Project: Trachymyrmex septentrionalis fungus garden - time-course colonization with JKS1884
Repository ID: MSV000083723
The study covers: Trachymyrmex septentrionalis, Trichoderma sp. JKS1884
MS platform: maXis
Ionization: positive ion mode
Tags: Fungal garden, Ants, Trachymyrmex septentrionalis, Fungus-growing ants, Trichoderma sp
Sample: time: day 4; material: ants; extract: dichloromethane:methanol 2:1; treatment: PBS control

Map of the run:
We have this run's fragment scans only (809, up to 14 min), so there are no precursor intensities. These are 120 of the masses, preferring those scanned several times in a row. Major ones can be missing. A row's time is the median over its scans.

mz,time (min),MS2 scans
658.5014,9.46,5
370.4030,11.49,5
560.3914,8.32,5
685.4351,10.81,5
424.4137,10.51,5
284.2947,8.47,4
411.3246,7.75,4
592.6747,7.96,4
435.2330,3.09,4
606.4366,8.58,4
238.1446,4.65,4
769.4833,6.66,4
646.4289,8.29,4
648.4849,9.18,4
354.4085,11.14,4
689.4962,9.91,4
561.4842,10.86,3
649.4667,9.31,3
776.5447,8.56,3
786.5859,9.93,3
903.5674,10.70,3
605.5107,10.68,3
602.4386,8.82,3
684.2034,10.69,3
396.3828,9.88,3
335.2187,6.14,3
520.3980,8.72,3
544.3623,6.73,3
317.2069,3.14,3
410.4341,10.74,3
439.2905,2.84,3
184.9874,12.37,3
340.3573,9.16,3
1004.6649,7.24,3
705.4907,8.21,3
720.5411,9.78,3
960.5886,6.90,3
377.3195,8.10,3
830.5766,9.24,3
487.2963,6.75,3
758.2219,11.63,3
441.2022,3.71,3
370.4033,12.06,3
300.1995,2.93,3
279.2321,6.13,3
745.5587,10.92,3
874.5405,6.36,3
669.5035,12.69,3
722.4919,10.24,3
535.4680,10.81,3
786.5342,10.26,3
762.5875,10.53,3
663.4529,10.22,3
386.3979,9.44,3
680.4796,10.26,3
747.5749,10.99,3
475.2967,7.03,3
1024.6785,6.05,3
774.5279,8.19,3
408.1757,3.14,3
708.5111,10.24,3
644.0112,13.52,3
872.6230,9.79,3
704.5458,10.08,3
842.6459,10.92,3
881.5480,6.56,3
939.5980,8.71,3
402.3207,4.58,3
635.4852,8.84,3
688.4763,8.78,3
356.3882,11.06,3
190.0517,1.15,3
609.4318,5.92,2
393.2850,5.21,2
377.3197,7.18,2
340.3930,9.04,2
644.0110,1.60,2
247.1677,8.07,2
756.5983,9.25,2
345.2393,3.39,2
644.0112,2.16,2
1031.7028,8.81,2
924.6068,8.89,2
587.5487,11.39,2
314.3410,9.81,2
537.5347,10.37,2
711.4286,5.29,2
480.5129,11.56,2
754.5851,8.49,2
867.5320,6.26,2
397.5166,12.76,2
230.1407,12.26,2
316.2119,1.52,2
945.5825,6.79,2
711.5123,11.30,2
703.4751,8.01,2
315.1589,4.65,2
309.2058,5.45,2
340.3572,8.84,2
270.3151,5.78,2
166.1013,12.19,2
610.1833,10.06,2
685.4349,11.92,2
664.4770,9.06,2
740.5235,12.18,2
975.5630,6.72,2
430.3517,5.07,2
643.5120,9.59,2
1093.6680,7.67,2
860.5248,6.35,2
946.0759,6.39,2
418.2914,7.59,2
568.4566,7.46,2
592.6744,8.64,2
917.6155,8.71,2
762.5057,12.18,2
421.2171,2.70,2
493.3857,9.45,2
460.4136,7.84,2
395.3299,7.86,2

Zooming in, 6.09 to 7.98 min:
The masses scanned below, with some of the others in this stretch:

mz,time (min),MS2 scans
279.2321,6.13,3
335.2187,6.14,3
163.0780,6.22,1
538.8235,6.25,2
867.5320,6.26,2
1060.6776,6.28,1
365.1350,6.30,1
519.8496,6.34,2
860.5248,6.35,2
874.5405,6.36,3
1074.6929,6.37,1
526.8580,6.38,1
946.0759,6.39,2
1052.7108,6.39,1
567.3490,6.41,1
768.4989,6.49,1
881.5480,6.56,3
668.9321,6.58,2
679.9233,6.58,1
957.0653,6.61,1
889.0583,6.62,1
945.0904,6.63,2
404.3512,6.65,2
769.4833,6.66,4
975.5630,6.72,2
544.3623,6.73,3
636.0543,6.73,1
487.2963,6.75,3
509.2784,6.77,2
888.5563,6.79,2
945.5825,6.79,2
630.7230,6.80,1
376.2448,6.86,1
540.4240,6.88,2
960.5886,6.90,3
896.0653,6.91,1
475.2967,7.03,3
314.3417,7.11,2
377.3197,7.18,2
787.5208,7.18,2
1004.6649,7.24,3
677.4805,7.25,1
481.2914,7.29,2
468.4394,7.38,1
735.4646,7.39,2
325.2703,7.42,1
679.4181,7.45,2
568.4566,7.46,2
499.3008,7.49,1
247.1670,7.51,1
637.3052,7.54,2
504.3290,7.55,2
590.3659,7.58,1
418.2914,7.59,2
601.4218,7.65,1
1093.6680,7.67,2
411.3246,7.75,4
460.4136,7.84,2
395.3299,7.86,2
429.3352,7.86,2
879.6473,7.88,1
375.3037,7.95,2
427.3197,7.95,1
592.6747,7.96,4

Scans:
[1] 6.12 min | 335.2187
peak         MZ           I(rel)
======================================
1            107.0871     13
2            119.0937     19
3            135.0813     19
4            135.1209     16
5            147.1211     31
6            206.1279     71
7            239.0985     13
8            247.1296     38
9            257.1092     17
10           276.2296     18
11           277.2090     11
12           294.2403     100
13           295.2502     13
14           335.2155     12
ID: Tentative composition C18H32NaO4+. A better scan would help confirm this. Some main peaks are unassigned, so the spectrum may be mixed.

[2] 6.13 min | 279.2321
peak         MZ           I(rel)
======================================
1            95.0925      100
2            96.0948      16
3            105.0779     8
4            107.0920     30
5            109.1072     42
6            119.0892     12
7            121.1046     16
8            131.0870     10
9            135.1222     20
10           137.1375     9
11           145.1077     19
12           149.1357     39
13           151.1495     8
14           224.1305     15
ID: Fragments: 151.1495 C11H19+, 131.0870 C10H11+. Tentative composition C18H31O2+. Some main peaks are unassigned, so the spectrum may be mixed.

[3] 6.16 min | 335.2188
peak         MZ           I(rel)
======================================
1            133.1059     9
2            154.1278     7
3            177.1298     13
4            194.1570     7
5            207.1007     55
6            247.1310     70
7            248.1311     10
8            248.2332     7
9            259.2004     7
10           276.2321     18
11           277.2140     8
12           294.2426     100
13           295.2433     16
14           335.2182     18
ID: The ion is C18H32NaO4+.

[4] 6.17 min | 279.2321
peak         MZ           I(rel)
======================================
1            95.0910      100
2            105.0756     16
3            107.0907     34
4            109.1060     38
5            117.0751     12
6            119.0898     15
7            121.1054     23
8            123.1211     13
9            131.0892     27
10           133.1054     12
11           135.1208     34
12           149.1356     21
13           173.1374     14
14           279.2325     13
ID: The ion is C18H31O2+. A better scan would help confirm this. Some main peaks are unassigned, so the spectrum may be mixed.

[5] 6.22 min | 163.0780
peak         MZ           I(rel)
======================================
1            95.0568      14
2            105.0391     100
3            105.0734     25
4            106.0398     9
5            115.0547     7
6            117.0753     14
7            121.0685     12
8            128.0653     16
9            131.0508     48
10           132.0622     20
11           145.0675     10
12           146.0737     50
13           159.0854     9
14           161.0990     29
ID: Neutral losses: H2O to 145.0675, C2H2O to 121.0685.

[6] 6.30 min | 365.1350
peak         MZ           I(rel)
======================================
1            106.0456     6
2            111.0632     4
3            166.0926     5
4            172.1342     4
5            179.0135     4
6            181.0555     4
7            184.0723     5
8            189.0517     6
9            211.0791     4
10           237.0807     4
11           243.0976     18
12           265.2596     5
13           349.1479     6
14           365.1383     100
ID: Tentative composition C20H22NaO5+. A better scan would help confirm this.

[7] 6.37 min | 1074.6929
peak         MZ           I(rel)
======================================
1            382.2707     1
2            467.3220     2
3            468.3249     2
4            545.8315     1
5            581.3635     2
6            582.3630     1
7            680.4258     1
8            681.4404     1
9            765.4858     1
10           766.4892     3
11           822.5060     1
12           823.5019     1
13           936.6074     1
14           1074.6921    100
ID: Likely formula C51H93N11O12 ([M+Na]+, ion C51H93N11NaO12+). This ion alone may not settle the call. Estimated probability 0.71.

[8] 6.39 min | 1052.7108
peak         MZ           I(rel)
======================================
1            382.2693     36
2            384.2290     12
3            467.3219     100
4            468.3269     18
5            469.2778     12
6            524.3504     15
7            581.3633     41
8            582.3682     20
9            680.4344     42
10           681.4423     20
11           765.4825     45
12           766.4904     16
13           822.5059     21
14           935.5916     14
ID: Appears at about the same time as scan 7, and together they fit one molecule, C51H93N11O12, as [M+Na]+ there and [M+H]+ here. Tentatively CCCCCCCC(=O)NC(C)(CC)C(=O)NCC(=O)NC(C(=O)NC(C)(C)C(=O)NCC(=O)NCC(=O)NC(C(=O)NC(C)(C)C(=O)NCC(=O)NC(C(=O)NC(CO)CC(C)C)C(C)CC)C(C)C)C(C)C or a related isomer (C51H93N11O12, [M+H]+). Estimated probability 0.52.
Ranked candidates for C51H93N11O12 [M+H]+: CCCCCCCC(=O)NC(C)(CC)C(=O)NCC(=O)NC(C(=O)NC(C)(C)C(=O)NCC(=O)NCC(=O)NC(C(=O)NC(C)(C)C(=O)NCC(=O)NC(C(=O)NC(CO)CC(C)C)C(C)CC)C(C)C)C(C)C (0.31) | Hypocrin NPDG G, CCCCCCCC(=O)NC(C)(C)C(=O)NCC(=O)NC(CC(C)C)C(=O)NC(C)(C)C(=O)NCC(=O)NCC(=O)NC(C(=O)NC(C)(C)C(=O)NCC(=O)NC(C(=O)NC(CO)CC(C)C)C(C)CC)C(C)C (0.04) | none of these (0.65)

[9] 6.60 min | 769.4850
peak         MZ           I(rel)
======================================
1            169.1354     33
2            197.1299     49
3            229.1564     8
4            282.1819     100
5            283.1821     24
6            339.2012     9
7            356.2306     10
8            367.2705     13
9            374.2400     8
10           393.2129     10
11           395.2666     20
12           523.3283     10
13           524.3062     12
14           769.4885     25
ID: Fragment formulas: 283.1821 C18H23N2O+, 282.1819 C14H24N3O3+, 197.1299 C10H17N2O2+, 169.1354 C9H17N2O+. Tentative composition C36H65N8O10+. Estimated probability 0.60.

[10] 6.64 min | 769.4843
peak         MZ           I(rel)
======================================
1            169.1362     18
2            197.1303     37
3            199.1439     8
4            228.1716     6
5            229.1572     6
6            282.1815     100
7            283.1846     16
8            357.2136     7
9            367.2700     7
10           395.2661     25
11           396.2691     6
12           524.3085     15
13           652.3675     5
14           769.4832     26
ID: Assigned ions: 652.3675 C30H50N7O9+, 229.1572 C11H21N2O3+, 228.1716 C11H22N3O2+, 197.1303 C10H17N2O2+. Tentative composition C36H65N8O10+. Estimated probability 0.60.

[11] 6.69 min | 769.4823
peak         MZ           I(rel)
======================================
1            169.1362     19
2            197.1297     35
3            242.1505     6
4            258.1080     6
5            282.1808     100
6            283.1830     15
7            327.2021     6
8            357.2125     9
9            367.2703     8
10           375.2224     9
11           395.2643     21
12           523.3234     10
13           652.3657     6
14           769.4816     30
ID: Fragments: 652.3657 C30H50N7O9+, 197.1297 C10H17N2O2+. Tentative composition C36H65N8O10+. Estimated probability 0.60.

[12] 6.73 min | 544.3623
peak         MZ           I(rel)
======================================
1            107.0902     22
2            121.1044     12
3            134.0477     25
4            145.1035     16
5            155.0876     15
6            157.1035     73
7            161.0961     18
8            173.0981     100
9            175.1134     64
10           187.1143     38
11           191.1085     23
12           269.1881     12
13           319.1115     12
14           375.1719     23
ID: Tentative composition C32H50NO6+. A better scan would help confirm this.

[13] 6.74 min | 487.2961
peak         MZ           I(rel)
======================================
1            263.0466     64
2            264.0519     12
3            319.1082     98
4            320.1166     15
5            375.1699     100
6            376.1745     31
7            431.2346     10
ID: Tentative composition C29H44O4P+. A better scan would help confirm this.

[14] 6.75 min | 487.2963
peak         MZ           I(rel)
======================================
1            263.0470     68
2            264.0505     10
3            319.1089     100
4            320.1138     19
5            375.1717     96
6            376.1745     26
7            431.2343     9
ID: Assigned ions: 431.2343 C25H36O4P+, 375.1717 C21H28O4P+, 319.1089 C17H20O4P+, 263.0470 C13H12O4P+. Tentatively CC(C)(C)c1cc2c(c(C(C)(C)C)c1)OP(=O)(O)Oc1c(cc(C(C)(C)C)cc1C(C)(C)C)C2 (C29H43O4P, [M+H]+). Estimated probability 0.52.
Ranked candidates for C29H43O4P [M+H]+: CC(C)(C)c1cc2c(c(C(C)(C)C)c1)OP(=O)(O)Oc1c(cc(C(C)(C)C)cc1C(C)(C)C)C2 (0.52) | CC(C)(C)c1ccc2c(C(C)(C)C)c1Cc1c(C(C)(C)C)ccc(c1C(C)(C)C)OP(=O)(O)O2 (0.04) | COP1(=O)Oc2c(cc(C(C)(C)C)cc2C(C)(C)C)-c2cc(C(C)(C)C)cc(C(C)(C)C)c2O1 (0.04) | CC(C)(C)c1cc2c(c(C(C)(C)C)c1)Cc1c(cc(C(C)(C)C)cc1C(C)(C)C)OP(=O)(O)O2 (0.04) | none of these (0.36)

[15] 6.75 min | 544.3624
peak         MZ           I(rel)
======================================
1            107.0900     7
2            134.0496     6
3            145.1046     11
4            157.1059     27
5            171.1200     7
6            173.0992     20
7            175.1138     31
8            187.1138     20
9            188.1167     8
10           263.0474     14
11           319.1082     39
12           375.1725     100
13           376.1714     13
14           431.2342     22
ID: Tentative composition C32H50NO6+. A better scan would help confirm this. Some main peaks are unassigned, so the spectrum may be mixed.

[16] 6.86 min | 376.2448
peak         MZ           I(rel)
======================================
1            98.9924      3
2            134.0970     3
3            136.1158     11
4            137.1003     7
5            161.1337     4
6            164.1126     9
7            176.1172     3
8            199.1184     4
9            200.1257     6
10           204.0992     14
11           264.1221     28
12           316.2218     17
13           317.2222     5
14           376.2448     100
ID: By mass alone: 161.1337 C12H17+, 134.0970 C9H12N+.

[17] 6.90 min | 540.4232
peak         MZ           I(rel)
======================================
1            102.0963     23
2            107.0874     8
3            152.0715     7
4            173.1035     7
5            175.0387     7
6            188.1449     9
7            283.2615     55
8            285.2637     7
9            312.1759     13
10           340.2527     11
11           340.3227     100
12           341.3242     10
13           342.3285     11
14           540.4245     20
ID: Fragment formulas: 340.3227 C21H42NO2+, 188.1449 C13H18N+, 175.0387 C10H7O3+, 152.0715 C8H10NO2+. Tentative composition C31H58NO6+.

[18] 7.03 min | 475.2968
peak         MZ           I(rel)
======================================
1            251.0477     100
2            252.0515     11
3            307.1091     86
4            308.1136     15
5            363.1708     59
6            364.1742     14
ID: Assigned ions: 307.1091 C16H20O4P+, 251.0477 C12H12O4P+. Likely formula C28H43O4P ([M+H]+, ion C28H44O4P+). Estimated probability 0.90.

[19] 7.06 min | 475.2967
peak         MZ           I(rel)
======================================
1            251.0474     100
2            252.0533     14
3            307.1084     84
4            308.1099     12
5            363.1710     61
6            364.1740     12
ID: The ion is C28H44O4P+. A better scan would help confirm this.

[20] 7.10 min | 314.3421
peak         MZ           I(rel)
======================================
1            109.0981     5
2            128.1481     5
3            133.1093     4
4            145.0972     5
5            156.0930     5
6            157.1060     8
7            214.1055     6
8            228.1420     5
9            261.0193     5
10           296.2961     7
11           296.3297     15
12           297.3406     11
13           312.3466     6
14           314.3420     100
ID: Tentative composition C20H44NO+.

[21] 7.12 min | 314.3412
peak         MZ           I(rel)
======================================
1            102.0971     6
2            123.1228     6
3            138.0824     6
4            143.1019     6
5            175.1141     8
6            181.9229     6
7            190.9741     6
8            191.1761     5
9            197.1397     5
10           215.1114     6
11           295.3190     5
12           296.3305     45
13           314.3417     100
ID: Tentative composition C20H44NO+.

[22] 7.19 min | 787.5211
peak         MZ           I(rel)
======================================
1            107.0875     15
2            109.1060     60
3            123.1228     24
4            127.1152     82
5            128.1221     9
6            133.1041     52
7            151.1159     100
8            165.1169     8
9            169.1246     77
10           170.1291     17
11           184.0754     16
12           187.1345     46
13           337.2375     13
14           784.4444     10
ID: Tentative composition C39H77N2NaO10P+. This ion alone may not settle the call. Some main peaks are unassigned, so the spectrum may be mixed.

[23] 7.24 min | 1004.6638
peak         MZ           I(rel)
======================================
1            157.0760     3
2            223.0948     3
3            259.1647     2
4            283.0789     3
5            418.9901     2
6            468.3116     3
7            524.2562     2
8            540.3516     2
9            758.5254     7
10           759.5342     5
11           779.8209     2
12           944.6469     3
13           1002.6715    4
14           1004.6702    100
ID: Neutral losses: C2H4O2 to 944.6469. Assigned ions: 944.6469 C50H86N7O10+, 157.0760 C10H9N2+. Tentative composition C52H90N7O12+. Estimated probability 0.58.

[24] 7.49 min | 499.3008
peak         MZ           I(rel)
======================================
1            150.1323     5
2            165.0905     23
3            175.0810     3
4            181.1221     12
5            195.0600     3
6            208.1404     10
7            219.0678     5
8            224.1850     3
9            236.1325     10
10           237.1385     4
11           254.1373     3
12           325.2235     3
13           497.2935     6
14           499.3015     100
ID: Unknown.

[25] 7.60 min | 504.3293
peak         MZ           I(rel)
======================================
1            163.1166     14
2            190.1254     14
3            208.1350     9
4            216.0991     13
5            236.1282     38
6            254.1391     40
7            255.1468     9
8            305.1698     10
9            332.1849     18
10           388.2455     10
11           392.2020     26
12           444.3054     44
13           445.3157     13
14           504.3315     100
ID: Fragment formulas: 388.2455 C21H35NNaO4+, 332.1849 C17H27NNaO4+. Tentative composition C27H47NNaO6+. Estimated probability 0.61.

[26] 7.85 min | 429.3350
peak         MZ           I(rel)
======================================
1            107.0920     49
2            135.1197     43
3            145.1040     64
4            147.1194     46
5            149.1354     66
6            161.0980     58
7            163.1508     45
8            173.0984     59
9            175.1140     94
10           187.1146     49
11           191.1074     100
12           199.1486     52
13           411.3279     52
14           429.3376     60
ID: Neutral losses: H2O to 411.3279. The ion is C28H45O3+. A better scan would help confirm this. Some main peaks are unassigned, so the spectrum may be mixed.

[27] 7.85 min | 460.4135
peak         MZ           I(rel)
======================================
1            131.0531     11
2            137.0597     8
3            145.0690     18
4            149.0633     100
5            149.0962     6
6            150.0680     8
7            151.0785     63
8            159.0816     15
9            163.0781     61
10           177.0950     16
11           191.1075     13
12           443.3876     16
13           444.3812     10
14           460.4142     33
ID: Fragments: 443.3876 C30H51O2+, 191.1075 C12H15O2+, 159.0816 C11H11O+, 137.0597 C8H9O2+. Tentative composition C30H54NO2+. Some main peaks are unassigned, so the spectrum may be mixed.

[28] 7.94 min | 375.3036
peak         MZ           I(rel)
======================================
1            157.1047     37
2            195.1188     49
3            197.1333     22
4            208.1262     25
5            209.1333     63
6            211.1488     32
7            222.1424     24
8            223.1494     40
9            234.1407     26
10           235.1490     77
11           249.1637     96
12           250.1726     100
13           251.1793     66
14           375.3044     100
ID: Tentative composition C28H39+. This ion alone may not settle the call. Estimated probability 0.53.

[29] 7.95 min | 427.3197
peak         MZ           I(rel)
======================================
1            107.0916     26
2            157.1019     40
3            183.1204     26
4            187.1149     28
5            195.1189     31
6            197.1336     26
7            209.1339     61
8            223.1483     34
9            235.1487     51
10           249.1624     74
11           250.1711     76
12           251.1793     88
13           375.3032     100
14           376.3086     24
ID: The ion is C28H43O3+. A better scan would help confirm this.

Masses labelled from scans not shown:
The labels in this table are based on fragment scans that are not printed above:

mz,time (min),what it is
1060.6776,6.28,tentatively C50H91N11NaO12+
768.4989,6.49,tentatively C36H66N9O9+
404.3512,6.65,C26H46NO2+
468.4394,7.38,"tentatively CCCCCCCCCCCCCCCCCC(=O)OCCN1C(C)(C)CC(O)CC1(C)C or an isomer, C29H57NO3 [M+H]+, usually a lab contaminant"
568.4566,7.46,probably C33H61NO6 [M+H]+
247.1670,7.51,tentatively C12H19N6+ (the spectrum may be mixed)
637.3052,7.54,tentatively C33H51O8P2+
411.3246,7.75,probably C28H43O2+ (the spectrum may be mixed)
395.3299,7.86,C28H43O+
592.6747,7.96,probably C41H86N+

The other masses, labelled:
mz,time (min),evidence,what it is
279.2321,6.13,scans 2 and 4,tentatively C18H31O2+ (the spectrum may be mixed)
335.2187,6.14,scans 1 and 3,tentatively C18H32NaO4+ (the spectrum may be mixed)
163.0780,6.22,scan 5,unlabelled
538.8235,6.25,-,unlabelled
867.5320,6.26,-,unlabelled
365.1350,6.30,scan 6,tentatively C20H22NaO5+
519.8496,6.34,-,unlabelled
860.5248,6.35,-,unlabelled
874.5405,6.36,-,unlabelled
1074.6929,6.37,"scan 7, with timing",probably [M+Na]+ of the molecule that gives 1052.7108 (C51H93N11O12)
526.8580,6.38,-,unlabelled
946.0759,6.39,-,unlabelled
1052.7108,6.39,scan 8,"tentatively CCCCCCCC(=O)NC(C)(CC)C(=O)NCC(=O)NC(C(=O)NC(C)(C)C(=O)NCC(=O)NCC(=O)NC(C(=O)NC(C)(C)C(=O)NCC(=O)NC(C(=O)NC(CO)CC(C)C)C(C)CC)C(C)C)C(C)C or an isomer, C51H93N11O12 [M+H]+"
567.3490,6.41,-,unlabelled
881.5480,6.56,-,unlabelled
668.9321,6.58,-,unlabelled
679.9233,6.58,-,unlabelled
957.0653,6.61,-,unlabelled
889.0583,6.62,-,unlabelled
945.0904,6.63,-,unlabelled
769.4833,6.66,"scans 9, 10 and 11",tentatively C36H65N8O10+
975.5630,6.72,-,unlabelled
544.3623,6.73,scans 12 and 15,tentatively C32H50NO6+
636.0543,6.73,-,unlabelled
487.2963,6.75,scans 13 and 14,"tentatively CC(C)(C)c1cc2c(c(C(C)(C)C)c1)OP(=O)(O)Oc1c(cc(C(C)(C)C)cc1C(C)(C)C)C2, C29H43O4P [M+H]+, usually a lab contaminant"
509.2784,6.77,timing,"probably [M+Na]+ of the molecule that gives 487.2963 (C29H43O4P), usually a lab contaminant"
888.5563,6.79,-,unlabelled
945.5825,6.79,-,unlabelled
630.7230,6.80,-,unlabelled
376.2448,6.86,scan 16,unlabelled
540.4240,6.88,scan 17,tentatively C31H58NO6+
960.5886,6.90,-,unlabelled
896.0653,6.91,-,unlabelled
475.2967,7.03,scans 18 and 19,probably C28H43O4P [M+H]+
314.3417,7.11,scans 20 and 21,tentatively C20H44NO+
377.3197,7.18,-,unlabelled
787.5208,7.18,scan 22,tentatively C39H77N2NaO10P+ (the spectrum may be mixed)
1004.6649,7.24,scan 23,tentatively C52H90N7O12+
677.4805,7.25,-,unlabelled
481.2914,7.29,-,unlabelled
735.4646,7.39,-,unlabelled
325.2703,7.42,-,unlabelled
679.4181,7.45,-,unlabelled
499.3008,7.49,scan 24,unlabelled
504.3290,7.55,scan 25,tentatively C27H47NNaO6+
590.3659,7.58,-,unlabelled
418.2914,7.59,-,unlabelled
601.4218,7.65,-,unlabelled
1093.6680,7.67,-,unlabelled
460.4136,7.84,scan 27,tentatively C30H54NO2+ (the spectrum may be mixed)
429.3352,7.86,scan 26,probably C28H45O3+ (the spectrum may be mixed)
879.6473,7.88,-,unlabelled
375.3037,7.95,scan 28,tentatively C28H39+
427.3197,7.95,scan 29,probably C28H43O3+

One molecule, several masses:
- At 6.39 min, 2 masses probably come from one molecule, tentatively CCCCCCCC(=O)NC(C)(CC)C(=O)NCC(=O)NC(C(=O)NC(C)(C)C(=O)NCC(=O)NCC(=O)NC(C(=O)NC(C)(C)C(=O)NCC(=O)NC(C(=O)NC(CO)CC(C)C)C(C)CC)C(C)C)C(C)C or an isomer (C51H93N11O12): 1052.7108 [M+H]+ and 1074.6929 [M+Na]+.
- At 6.75 min, 2 masses probably come from one molecule, tentatively CC(C)(C)c1cc2c(c(C(C)(C)C)c1)OP(=O)(O)Oc1c(cc(C(C)(C)C)cc1C(C)(C)C)C2 (C29H43O4P), usually a lab contaminant: 487.2963 [M+H]+ and 509.2784 [M+Na]+.